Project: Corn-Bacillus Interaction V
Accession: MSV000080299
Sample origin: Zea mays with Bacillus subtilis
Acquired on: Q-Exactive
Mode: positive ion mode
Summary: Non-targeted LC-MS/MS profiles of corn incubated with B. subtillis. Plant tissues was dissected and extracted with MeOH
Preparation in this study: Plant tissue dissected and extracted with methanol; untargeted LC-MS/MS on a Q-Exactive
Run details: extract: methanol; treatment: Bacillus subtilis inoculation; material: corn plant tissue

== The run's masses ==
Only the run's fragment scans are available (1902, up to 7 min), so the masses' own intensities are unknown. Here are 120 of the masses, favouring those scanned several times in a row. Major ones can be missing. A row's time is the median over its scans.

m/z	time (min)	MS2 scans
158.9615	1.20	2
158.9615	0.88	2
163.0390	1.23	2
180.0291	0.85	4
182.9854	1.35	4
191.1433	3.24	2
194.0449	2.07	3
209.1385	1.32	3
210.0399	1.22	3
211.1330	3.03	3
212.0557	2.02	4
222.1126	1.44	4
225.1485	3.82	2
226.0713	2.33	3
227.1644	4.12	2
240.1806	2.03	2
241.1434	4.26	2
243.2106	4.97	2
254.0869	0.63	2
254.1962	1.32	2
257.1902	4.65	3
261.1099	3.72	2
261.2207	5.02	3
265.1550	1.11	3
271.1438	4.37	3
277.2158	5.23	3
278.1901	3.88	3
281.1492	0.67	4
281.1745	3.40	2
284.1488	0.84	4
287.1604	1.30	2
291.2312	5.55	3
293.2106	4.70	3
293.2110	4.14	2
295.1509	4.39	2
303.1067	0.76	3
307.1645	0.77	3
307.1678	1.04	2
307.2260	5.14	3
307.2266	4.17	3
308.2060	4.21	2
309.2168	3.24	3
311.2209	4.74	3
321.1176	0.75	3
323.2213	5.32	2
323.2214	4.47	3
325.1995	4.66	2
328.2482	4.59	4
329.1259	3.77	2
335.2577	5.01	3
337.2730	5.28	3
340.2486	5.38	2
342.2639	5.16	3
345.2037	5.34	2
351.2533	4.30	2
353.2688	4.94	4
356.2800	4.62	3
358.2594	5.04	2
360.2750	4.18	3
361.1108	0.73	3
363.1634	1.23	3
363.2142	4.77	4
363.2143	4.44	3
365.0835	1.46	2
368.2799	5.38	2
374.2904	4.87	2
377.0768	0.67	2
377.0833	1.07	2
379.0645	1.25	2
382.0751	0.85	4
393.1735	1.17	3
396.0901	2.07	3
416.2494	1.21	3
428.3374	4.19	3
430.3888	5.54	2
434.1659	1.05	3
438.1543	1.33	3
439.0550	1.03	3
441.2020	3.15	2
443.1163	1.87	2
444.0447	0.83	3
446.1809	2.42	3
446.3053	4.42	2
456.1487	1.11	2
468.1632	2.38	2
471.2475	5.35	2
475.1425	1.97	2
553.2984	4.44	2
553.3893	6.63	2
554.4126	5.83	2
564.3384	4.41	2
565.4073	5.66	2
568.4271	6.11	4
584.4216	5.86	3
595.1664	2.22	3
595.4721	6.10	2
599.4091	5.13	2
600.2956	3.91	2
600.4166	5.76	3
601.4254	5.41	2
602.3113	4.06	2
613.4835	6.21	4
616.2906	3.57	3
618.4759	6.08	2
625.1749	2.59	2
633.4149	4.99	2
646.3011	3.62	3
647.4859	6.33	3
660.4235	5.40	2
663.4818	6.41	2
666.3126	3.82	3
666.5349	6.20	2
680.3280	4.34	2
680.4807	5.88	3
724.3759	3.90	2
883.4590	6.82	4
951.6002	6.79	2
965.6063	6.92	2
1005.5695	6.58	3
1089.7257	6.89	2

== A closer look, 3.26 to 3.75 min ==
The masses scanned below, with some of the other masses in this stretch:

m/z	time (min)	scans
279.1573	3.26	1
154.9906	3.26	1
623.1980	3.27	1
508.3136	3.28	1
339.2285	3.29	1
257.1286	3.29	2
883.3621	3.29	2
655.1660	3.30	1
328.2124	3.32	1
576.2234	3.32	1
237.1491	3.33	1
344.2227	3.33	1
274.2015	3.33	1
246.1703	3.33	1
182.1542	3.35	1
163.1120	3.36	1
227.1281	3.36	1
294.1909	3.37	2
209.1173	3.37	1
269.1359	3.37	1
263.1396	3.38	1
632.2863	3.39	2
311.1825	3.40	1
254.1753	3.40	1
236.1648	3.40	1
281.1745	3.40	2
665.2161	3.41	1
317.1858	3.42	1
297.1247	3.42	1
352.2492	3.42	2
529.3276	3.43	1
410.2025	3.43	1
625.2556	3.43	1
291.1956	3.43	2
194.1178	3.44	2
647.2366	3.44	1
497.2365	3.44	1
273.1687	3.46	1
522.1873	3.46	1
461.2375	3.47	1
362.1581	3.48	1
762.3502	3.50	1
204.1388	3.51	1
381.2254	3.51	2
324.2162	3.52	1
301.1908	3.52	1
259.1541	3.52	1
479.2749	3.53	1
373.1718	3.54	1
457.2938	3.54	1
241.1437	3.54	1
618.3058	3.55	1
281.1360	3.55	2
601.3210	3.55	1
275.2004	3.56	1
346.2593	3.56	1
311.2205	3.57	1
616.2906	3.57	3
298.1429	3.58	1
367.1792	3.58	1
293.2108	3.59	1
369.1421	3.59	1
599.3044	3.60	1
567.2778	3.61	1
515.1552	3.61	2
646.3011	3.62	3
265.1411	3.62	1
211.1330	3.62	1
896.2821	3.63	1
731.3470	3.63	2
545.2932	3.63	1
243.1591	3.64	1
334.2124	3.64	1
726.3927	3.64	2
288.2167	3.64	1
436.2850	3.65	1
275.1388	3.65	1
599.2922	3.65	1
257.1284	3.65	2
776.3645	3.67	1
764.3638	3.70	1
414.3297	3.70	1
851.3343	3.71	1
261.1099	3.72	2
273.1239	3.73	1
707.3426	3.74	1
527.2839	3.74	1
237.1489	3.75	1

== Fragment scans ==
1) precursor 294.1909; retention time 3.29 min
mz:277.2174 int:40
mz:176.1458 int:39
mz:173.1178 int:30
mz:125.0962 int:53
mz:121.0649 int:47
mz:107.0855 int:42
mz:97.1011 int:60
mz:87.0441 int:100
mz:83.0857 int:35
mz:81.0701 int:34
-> Tentative composition C13H28NO6+. Confidence 0.66.
Peak formulas, by exact mass: 173.1178: C9H17O3+; 125.0962: C8H13O+; 121.0649: C8H9O+; 107.0855: C8H11+; 97.1011: C7H13+; 87.0441: C4H7O2+; 83.0857: C6H11+; 81.0701: C6H9+

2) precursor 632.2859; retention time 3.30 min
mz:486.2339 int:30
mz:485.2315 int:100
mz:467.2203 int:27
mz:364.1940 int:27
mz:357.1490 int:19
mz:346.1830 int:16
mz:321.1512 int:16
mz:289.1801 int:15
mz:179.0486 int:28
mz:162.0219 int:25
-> C28H46N3O11S+; most likely C28H45N3O11S as [M+H]+. No structure assigned. Confidence 0.79. Class: Carboxylic acids and derivatives. This scan alone may not settle the call.
Peak formulas, by exact mass: 485.2315: C23H37N2O7S+; 364.1940: C20H30NO3S+; 321.1512: C18H25O3S+; 289.1801: C18H25O3+; 162.0219: C5H8NO3S+

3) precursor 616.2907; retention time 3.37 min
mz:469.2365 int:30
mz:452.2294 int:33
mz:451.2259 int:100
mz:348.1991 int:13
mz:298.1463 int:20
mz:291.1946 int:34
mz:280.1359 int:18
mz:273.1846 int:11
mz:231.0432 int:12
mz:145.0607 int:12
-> Tentative composition C28H46N3O10S+. This ion alone may not settle the call. Confidence 0.59.
Peak formulas, by exact mass: 469.2365: C23H37N2O6S+; 348.1991: C20H30NO2S+; 298.1463: C15H24NO3S+; 291.1946: C18H27O3+; 280.1359: C15H22NO2S+; 273.1846: C18H25O2+; 145.0607: C5H9N2O3+

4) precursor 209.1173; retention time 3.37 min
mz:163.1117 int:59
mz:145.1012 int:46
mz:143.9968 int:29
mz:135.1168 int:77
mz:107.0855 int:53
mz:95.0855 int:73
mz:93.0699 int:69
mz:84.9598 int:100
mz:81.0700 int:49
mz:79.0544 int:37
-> Composition C12H17O3+; not identified further. Confidence 1.00.
Peak formulas, by exact mass: 163.1117: C11H15O+; 145.1012: C11H13+; 135.1168: C10H15+; 107.0855: C8H11+; 95.0855: C7H11+; 93.0699: C7H9+; 81.0700: C6H9+; 79.0544: C6H7+

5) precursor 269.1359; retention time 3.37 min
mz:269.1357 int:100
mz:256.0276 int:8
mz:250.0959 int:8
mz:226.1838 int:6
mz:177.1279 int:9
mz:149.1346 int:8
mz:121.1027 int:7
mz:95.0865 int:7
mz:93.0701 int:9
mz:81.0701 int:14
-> Composition C12H22NaO5+; not identified further. This ion alone may not settle the call.

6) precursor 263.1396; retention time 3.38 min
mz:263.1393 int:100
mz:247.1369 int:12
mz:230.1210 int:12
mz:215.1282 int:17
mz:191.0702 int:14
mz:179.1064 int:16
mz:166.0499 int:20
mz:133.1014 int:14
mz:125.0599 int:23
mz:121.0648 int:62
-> C14H19N2O3+; most likely C14H18N2O3 as [M+H]+. No structure assigned. Confidence 0.72.
Possible structures for C14H18N2O3 [M+H]+ (probability): Methohexital, C=CCC1(C(C)C#CCC)C(=O)NC(=O)N(C)C1=O: 0.47; none of these: 0.53
Peak formulas, by exact mass: 263.1393: C14H19N2O3+ precursor; 191.0702: C11H11O3+; 179.1064: C11H15O2+; 166.0499: C8H8NO3+; 125.0599: C7H9O2+; 121.0648: C8H9O+

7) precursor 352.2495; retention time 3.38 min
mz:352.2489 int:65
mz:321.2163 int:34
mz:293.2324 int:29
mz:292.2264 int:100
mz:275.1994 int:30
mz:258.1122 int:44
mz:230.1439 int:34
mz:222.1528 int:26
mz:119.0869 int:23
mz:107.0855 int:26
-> Tentative composition C20H34NO4+. This scan alone may not settle the call.

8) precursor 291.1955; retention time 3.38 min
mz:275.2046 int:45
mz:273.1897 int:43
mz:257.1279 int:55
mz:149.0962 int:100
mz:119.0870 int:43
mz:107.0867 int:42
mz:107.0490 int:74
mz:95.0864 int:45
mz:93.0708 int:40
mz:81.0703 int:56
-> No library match. Ranked ion formulas (unconfirmed): C18H27O3+, score 0.55. Under C18H27O3+: assigned ions: 149.0962 C10H13O+, 107.0490 C7H7O+, 95.0864 C7H11+, 93.0708 C7H9+, 81.0703 C6H9+.

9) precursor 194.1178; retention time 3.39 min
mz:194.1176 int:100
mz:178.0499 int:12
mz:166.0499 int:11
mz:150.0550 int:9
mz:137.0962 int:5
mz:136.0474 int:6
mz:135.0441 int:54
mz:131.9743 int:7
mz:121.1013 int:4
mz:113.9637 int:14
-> C11H16NO2+; most likely C11H15NO2 as [M+H]+. No structure assigned. Confidence 0.72.
Peak formulas, by exact mass: 194.1176: C11H16NO2+ precursor; 150.0550: C8H8NO2+; 137.0962: C9H13O+; 135.0441: C8H7O2+

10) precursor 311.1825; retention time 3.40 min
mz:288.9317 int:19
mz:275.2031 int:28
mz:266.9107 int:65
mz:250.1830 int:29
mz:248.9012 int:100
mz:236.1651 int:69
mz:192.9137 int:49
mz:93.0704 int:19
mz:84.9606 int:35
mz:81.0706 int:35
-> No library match. No confident formula. Low-mass fragments fit 93.0704 C7H9+, 81.0706 C6H9+.

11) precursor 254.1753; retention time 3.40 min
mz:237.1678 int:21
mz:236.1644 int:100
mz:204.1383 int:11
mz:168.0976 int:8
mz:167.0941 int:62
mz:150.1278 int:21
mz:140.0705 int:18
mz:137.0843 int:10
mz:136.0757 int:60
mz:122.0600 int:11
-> C14H24NO3+; most likely C14H23NO3 as [M+H]+. No structure assigned. Confidence 0.95.
Peak formulas, by exact mass: 236.1644: C14H22NO2+; 204.1383: C13H18NO+; 167.0941: C9H13NO2+•; 150.1278: C10H16N+; 140.0705: C7H10NO2+; 136.0757: C8H10NO+; 122.0600: C7H8NO+

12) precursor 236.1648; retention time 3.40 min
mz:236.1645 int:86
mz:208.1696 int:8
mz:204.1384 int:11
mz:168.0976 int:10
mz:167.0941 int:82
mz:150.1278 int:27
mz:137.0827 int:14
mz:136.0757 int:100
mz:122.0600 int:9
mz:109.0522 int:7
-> Appears at about the same time as scan 11, and the two masses fit one molecule, C14H23NO3, as [M+H]+ there and [M+H-H2O]+ here. So this ion is probably C14H22NO2+.
Peak formulas, by exact mass: 236.1645: C14H22NO2+ precursor; 208.1696: C13H22NO+; 204.1384: C13H18NO+; 167.0941: C9H13NO2+•; 150.1278: C10H16N+; 137.0827: C8H11NO+•; 136.0757: C8H10NO+; 122.0600: C7H8NO+

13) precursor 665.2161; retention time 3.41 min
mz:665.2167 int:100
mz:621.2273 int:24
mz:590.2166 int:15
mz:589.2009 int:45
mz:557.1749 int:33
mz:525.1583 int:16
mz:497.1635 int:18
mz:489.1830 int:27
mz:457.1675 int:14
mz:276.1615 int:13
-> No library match. No confident formula. Neutral losses: CO2 to 621.2273, C6H8O6 to 489.1830.

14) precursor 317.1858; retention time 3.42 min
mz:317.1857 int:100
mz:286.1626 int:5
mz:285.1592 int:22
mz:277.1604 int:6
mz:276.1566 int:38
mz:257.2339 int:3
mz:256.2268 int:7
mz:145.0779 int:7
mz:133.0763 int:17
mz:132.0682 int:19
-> Tentative composition C18H25N2O3+.

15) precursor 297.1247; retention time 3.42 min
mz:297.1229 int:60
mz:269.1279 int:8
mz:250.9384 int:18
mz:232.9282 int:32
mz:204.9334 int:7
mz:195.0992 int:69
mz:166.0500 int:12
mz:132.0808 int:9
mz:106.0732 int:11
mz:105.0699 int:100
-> Tentative composition C17H17N2O3+.

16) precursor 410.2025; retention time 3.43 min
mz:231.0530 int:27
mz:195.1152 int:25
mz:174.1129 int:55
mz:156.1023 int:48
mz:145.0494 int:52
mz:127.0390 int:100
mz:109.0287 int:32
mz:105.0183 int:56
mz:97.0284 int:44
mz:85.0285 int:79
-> Composition C17H32NO10+; not identified further. Confidence 0.99.
Peak formulas, by exact mass: 174.1129: C8H16NO3+; 156.1023: C8H14NO2+; 145.0494: C6H9O4+; 127.0390: C6H7O3+; 109.0287: C6H5O2+; 105.0183: C3H5O4+; 97.0284: C5H5O2+; 85.0285: C4H5O2+

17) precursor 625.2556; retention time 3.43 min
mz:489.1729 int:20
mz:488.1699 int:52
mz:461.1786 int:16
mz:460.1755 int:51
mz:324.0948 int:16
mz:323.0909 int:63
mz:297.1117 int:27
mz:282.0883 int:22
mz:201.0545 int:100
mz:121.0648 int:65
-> [M+H]+ of C36H36N2O8; a weak lead is Cannabisin D, COc1cc(C2c3cc(O)c(OC)cc3C=C(C(=O)NCCc3ccc(O)cc3)C2C(=O)NCCc2ccc(O)cc2)ccc1O or something close to it. Confidence 0.51.
Possible structures for C36H36N2O8 [M+H]+ (probability): Cannabisin D, COc1cc(C2c3cc(O)c(OC)cc3C=C(C(=O)NCCc3ccc(O)cc3)C2C(=O)NCCc2ccc(O)cc2)ccc1O: 0.32; COc1cc(C2c3cc(O)c(OC)cc3C(=CC(=O)NCCc3ccc(O)cc3)C2C(=O)NCCc2ccc(O)cc2)ccc1O: 0.08; Grossamide or its isomer, COc1cc(C2Oc3c(OC)cc(C=CC(=O)NCCc4ccc(O)cc4)cc3C2C(=O)NCCc2ccc(O)cc2)ccc1O: 0.06; Heliotropamide, COc1cc(C=C2C(=O)N(CCc3ccc(O)cc3)C(c3ccc(O)c(OC)c3)C2C(=O)NCCc2ccc(O)cc2)ccc1O: 0.03; COc1cc(C=C(C(=O)NCCc2ccc(O)cc2)C(=Cc2ccc(O)c(OC)c2)C(=O)NCCc2ccc(O)cc2)ccc1O: 0.03; none of these: 0.48
Peak formulas, by exact mass: 488.1699: C28H26NO7+; 460.1755: C27H26NO6+; 323.0909: C19H15O5+; 297.1117: C18H17O4+; 282.0883: C17H14O4+•; 201.0545: C12H9O3+; 121.0648: C8H9O+

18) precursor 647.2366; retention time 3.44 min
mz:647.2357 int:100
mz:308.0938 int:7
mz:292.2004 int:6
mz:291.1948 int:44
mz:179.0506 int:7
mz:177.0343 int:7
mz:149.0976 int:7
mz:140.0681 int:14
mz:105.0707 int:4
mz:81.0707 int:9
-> Elutes with scan 17, and together they fit one molecule, C36H36N2O8, as [M+H]+ there and [M+Na]+ here. The ion is then C36H36N2NaO8+.
Peak formulas, by exact mass: 647.2357: C36H36N2NaO8+ precursor; 140.0681: C5H11NNaO2+; 105.0707: C8H9+; 81.0707: C6H9+

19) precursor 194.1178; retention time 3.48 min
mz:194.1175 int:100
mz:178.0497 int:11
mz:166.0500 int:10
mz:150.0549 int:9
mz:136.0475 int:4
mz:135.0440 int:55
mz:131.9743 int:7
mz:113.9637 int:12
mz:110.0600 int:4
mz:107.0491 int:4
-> C11H16NO2+; most likely C11H15NO2 as [M+H]+. No structure assigned. Confidence 0.74.
Peak formulas, by exact mass: 194.1175: C11H16NO2+ precursor; 150.0549: C8H8NO2+; 135.0440: C8H7O2+; 110.0600: C6H8NO+; 107.0491: C7H7O+

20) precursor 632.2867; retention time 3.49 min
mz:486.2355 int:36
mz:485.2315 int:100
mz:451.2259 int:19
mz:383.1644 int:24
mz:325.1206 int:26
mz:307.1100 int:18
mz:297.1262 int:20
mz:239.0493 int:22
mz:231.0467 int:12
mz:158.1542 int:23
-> Tentative composition C28H46N3O11S+. This scan alone may not settle the call. Confidence 0.71.
Peak formulas, by exact mass: 485.2315: C23H37N2O7S+; 158.1542: C9H20NO+

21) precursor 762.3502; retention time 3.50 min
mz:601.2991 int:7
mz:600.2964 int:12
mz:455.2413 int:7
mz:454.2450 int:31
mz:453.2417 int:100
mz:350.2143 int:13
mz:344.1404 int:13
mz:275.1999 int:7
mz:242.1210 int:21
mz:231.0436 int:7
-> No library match. No confident formula. Neutral losses: C6H10O5 to 600.2964.

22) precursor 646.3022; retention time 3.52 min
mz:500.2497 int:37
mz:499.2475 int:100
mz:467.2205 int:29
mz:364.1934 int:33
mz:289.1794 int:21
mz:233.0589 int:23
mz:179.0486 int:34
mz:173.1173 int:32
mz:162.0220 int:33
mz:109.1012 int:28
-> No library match. Ranked ion formulas (unconfirmed): C32H49NNaO9S+, score 0.10. Low-mass fragments fit 109.1012 C8H13+.

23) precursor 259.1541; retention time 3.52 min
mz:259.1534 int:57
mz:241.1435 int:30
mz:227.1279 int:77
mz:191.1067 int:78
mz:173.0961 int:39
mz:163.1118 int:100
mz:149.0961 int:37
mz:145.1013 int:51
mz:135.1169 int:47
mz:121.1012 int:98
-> Composition C13H23O5+; not identified further. Confidence 1.00.
Peak formulas, by exact mass: 259.1534: C13H23O5+ precursor; 241.1435: C13H21O4+; 227.1279: C12H19O4+; 191.1067: C12H15O2+; 173.0961: C12H13O+; 163.1118: C11H15O+; 149.0961: C10H13O+; 145.1013: C11H13+; 135.1169: C10H15+

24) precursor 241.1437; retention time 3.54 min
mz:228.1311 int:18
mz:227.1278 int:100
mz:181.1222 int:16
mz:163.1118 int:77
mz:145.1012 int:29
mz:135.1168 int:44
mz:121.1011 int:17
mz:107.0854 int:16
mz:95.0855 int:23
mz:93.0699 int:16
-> C13H21O4+; most likely C13H20O4 as [M+H]+. No structure assigned. Confidence 0.98.
Peak formulas, by exact mass: 227.1278: C12H19O4+; 181.1222: C11H17O2+; 163.1118: C11H15O+; 145.1012: C11H13+; 135.1168: C10H15+; 107.0854: C8H11+; 95.0855: C7H11+; 93.0699: C7H9+

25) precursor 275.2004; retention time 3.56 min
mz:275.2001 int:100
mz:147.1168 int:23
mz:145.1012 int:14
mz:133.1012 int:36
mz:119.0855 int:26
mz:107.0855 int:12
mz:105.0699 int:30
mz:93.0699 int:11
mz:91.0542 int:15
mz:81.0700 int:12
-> Composition C18H27O2+; not identified further. Confidence 1.00. Class: Fatty Acyls.
Peak formulas, by exact mass: 275.2001: C18H27O2+ precursor; 147.1168: C11H15+; 145.1012: C11H13+; 119.0855: C9H11+; 107.0855: C8H11+; 105.0699: C8H9+; 93.0699: C7H9+; 91.0542: C7H7+; 81.0700: C6H9+

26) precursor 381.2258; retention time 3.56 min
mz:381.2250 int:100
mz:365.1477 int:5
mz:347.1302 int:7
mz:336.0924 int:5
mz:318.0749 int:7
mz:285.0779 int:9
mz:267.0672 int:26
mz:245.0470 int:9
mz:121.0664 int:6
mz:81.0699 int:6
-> Tentative composition C21H33O6+. This scan alone may not settle the call.

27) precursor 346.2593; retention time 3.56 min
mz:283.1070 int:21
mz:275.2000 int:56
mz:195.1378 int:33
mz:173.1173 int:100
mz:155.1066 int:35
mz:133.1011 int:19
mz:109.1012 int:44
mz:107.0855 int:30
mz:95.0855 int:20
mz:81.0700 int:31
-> C18H36NO5+; most likely C18H32O5 as [M+NH4]+. No structure assigned. Confidence 0.98. Class: Fatty Acyls.
Peak formulas, by exact mass: 275.2000: C18H27O2+; 173.1173: C9H17O3+; 155.1066: C9H15O2+; 109.1012: C8H13+; 107.0855: C8H11+; 95.0855: C7H11+; 81.0700: C6H9+

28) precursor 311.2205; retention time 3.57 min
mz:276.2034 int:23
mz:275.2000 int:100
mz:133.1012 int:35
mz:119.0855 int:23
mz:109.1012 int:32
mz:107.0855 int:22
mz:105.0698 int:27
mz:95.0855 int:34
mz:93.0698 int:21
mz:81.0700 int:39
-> Appears at about the same time as scan 27, and the two masses fit one molecule, C18H32O5, as [M+NH4]+ there and [M+H-H2O]+ here. That would make the ion C18H31O4+.
Peak formulas, by exact mass: 275.2000: C18H27O2+; 119.0855: C9H11+; 109.1012: C8H13+; 107.0855: C8H11+; 105.0698: C8H9+; 95.0855: C7H11+; 93.0698: C7H9+; 81.0700: C6H9+

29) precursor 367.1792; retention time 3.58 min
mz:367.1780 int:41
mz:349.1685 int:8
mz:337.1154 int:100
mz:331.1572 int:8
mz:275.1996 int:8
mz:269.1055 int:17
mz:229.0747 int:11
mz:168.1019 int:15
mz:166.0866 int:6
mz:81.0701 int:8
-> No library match. No confident formula. Low-mass fragments fit 81.0701 C6H9+.

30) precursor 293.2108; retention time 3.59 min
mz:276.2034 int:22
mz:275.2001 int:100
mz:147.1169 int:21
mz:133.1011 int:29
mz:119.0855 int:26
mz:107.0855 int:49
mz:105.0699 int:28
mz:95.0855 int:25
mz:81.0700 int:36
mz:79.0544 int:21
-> Comes out with scan 27, and together they fit one molecule, C18H32O5, as [M+NH4]+ there and [M+H-2H2O]+ here. The ion is then C18H29O3+.
Peak formulas, by exact mass: 275.2001: C18H27O2+; 147.1169: C11H15+; 119.0855: C9H11+; 107.0855: C8H11+; 105.0699: C8H9+; 95.0855: C7H11+; 81.0700: C6H9+; 79.0544: C6H7+

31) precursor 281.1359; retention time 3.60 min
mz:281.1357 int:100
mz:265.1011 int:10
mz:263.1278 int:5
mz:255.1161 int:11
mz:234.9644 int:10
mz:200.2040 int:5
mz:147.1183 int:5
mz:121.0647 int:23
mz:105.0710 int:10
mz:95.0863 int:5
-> Composition C13H22NaO5+; not identified further. This scan alone may not settle the call.

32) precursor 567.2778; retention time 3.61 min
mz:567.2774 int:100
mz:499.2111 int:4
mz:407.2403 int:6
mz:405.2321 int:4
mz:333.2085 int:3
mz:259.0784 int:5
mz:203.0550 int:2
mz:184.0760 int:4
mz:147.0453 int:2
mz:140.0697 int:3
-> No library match. No confident formula.

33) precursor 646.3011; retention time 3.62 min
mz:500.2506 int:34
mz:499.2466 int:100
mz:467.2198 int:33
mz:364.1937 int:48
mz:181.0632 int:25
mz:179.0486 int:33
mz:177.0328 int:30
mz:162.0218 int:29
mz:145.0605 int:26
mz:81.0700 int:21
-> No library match. No confident formula. Low-mass fragments fit 145.0605 C5H9N2O3+, 81.0700 C6H9+.

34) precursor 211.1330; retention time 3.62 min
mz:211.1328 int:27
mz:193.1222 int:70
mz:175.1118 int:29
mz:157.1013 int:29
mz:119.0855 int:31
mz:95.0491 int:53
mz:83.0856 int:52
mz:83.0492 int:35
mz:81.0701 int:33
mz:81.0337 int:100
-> Composition C12H19O3+; not identified further. Confidence 1.00.
Peak formulas, by exact mass: 211.1328: C12H19O3+ precursor; 193.1222: C12H17O2+; 175.1118: C12H15O+; 157.1013: C12H13+; 119.0855: C9H11+; 95.0491: C6H7O+; 83.0856: C6H11+; 83.0492: C5H7O+; 81.0701: C6H9+; 81.0337: C5H5O+

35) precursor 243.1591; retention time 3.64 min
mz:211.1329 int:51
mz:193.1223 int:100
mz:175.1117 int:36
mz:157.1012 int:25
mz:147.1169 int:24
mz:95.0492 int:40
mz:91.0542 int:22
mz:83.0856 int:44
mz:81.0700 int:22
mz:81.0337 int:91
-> C13H23O4+; most likely C13H22O4 as [M+H]+. No structure assigned. Confidence 0.96.
Peak formulas, by exact mass: 211.1329: C12H19O3+; 193.1223: C12H17O2+; 175.1117: C12H15O+; 157.1012: C12H13+; 147.1169: C11H15+; 95.0492: C6H7O+; 91.0542: C7H7+; 83.0856: C6H11+; 81.0700: C6H9+; 81.0337: C5H5O+

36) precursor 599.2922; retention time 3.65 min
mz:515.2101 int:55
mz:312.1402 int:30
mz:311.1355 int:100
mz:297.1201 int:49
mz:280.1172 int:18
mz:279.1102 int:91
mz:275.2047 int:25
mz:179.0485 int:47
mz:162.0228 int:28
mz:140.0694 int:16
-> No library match. No confident formula.

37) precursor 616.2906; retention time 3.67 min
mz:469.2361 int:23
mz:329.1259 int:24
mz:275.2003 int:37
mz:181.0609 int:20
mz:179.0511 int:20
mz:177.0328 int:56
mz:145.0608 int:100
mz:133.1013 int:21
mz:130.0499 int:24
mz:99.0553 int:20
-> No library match. No confident formula. Low-mass fragments fit 130.0499 C5H8NO3+, 99.0553 C4H7N2O+.

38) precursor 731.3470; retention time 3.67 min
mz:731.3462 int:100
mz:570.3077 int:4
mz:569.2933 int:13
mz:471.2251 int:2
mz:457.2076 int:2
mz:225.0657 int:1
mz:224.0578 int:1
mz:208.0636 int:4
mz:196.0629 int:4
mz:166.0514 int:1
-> Tentative composition C33H56NaO16+. This ion alone may not settle the call. Confidence 0.64.
Peak formulas, by exact mass: 731.3462: C33H56NaO16+ precursor; 569.2933: C27H46NaO11+; 471.2251: C23H35O10+; 457.2076: C22H33O10+

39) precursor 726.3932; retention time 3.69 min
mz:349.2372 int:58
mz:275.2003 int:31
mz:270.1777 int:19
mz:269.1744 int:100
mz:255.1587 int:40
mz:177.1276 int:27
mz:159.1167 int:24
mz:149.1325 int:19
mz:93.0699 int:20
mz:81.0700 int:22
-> Tentative composition C33H60NO16+. Confidence 0.59.
Peak formulas, by exact mass: 349.2372: C21H33O4+; 275.2003: C18H27O2+; 269.1744: C15H25O4+; 255.1587: C14H23O4+; 177.1276: C12H17O+; 159.1167: C12H15+; 149.1325: C11H17+; 93.0699: C7H9+; 81.0700: C6H9+

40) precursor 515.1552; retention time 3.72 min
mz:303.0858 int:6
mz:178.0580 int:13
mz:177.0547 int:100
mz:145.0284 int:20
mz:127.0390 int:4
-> C26H27O11+; most likely C26H26O11 as [M+H]+. No structure assigned. Confidence 0.71. Class: Cinnamic acids and derivatives.
Possible structures for C26H28O12 [M+H-H2O]+ (probability): COc1cc(C=CC(=O)OC2C(O)C(O)C(O)C(OC(=O)C=Cc3ccc(O)c(OC)c3)C2O)ccc1O: 0.09; COc1cc(C=CC(=O)OC2C(O)C(O)C(OC(=O)C=Cc3ccc(O)c(OC)c3)C(O)C2O)ccc1O: 0.06; none of these: 0.85
Peak formulas, by exact mass: 303.0858: C16H15O6+; 177.0547: C10H9O3+; 145.0284: C9H5O2+; 127.0390: C6H7O3+

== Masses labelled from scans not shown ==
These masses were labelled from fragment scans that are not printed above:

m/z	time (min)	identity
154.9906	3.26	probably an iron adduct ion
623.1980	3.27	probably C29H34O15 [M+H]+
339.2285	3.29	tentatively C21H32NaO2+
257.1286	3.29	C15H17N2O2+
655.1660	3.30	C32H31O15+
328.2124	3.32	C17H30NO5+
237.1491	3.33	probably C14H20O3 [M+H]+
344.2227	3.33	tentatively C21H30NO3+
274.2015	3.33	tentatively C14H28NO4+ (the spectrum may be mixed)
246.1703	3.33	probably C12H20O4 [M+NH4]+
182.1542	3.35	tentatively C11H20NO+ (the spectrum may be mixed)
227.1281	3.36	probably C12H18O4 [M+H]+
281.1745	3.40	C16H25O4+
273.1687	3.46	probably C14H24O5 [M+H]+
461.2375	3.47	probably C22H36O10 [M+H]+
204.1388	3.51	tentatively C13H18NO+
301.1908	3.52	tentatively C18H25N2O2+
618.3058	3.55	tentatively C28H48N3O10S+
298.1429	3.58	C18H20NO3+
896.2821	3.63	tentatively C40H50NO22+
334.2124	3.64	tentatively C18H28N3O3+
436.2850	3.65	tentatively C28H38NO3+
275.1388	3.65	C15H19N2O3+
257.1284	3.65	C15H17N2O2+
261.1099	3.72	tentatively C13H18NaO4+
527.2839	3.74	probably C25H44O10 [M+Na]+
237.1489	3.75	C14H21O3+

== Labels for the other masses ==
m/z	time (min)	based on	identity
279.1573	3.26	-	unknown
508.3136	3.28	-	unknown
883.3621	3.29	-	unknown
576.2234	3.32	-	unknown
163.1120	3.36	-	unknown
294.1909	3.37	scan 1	tentatively C13H28NO6+
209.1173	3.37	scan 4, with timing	probably [M+H-H2O]+ of the molecule that gives 227.1281 (C12H18O4)
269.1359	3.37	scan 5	probably C12H22NaO5+
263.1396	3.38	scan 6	probably C14H18N2O3 [M+H]+
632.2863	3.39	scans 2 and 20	probably C28H45N3O11S [M+H]+
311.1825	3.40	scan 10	unknown
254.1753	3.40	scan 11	probably C14H23NO3 [M+H]+
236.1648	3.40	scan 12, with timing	probably [M+H-H2O]+ of the molecule that gives 254.1753 (C14H23NO3)
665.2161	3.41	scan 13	unknown
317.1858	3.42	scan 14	tentatively C18H25N2O3+
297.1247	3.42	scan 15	tentatively C17H17N2O3+
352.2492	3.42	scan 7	tentatively C20H34NO4+
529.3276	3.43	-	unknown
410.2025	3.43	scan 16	C17H32NO10+
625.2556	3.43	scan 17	tentatively Cannabisin D or an isomer, C36H36N2O8 [M+H]+
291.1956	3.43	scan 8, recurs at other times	unknown (perhaps background, or a peak's tail)
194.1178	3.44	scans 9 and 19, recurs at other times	probably C11H15NO2 [M+H]+ (perhaps background, or a peak's tail)
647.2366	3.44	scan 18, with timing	probably [M+Na]+ of the molecule that gives 625.2556 (tentatively Cannabisin D or an isomer)
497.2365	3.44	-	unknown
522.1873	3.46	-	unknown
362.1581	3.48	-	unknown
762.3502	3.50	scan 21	unknown
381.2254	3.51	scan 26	tentatively C21H33O6+
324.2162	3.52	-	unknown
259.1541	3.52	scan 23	C13H23O5+
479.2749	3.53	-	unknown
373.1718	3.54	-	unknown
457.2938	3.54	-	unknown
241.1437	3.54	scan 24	probably C13H20O4 [M+H]+
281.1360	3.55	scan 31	probably C13H22NaO5+
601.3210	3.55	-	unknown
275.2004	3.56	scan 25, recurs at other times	C18H27O2+ (perhaps background, or a peak's tail)
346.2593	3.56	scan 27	probably C18H32O5 [M+NH4]+
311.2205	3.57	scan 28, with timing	probably [M+H-H2O]+ of the molecule that gives 346.2593 (C18H32O5)
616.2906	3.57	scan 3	tentatively C28H46N3O10S+
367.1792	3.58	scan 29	unknown
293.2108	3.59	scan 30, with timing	probably [M+H-2H2O]+ of the molecule that gives 346.2593 (C18H32O5)
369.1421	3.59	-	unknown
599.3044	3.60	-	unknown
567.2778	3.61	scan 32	unknown
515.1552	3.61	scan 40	probably C26H26O11 [M+H]+
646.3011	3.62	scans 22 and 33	unknown
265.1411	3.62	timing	probably [M+Na]+ of the molecule that gives 243.1591 (C13H22O4)
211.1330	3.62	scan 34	C12H19O3+
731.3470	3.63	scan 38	tentatively C33H56NaO16+
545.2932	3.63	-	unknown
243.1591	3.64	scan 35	probably C13H22O4 [M+H]+
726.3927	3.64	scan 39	tentatively C33H60NO16+
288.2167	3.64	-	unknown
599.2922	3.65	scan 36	unknown
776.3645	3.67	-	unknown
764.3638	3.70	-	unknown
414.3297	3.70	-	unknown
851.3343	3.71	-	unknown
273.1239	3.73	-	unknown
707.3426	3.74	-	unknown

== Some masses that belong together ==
- At 3.36 min, 2 masses probably come from one molecule, C12H18O4: 227.1281 [M+H]+ and 209.1173 [M+H-H2O]+.
- At 3.40 min, 2 masses probably come from one molecule, C14H23NO3: 254.1753 [M+H]+ and 236.1648 [M+H-H2O]+.
- At 3.43 min, 2 masses probably come from one molecule, tentatively Cannabisin D or an isomer (C36H36N2O8): 625.2556 [M+H]+ and 647.2366 [M+Na]+.
- At 3.56 min, 3 masses probably come from one molecule, C18H32O5: 346.2593 [M+NH4]+, 311.2205 [M+H-H2O]+ and 293.2108 [M+H-2H2O]+.
- At 3.64 min, 2 masses probably come from one molecule, C13H22O4: 243.1591 [M+H]+ and 265.1411 [M+Na]+.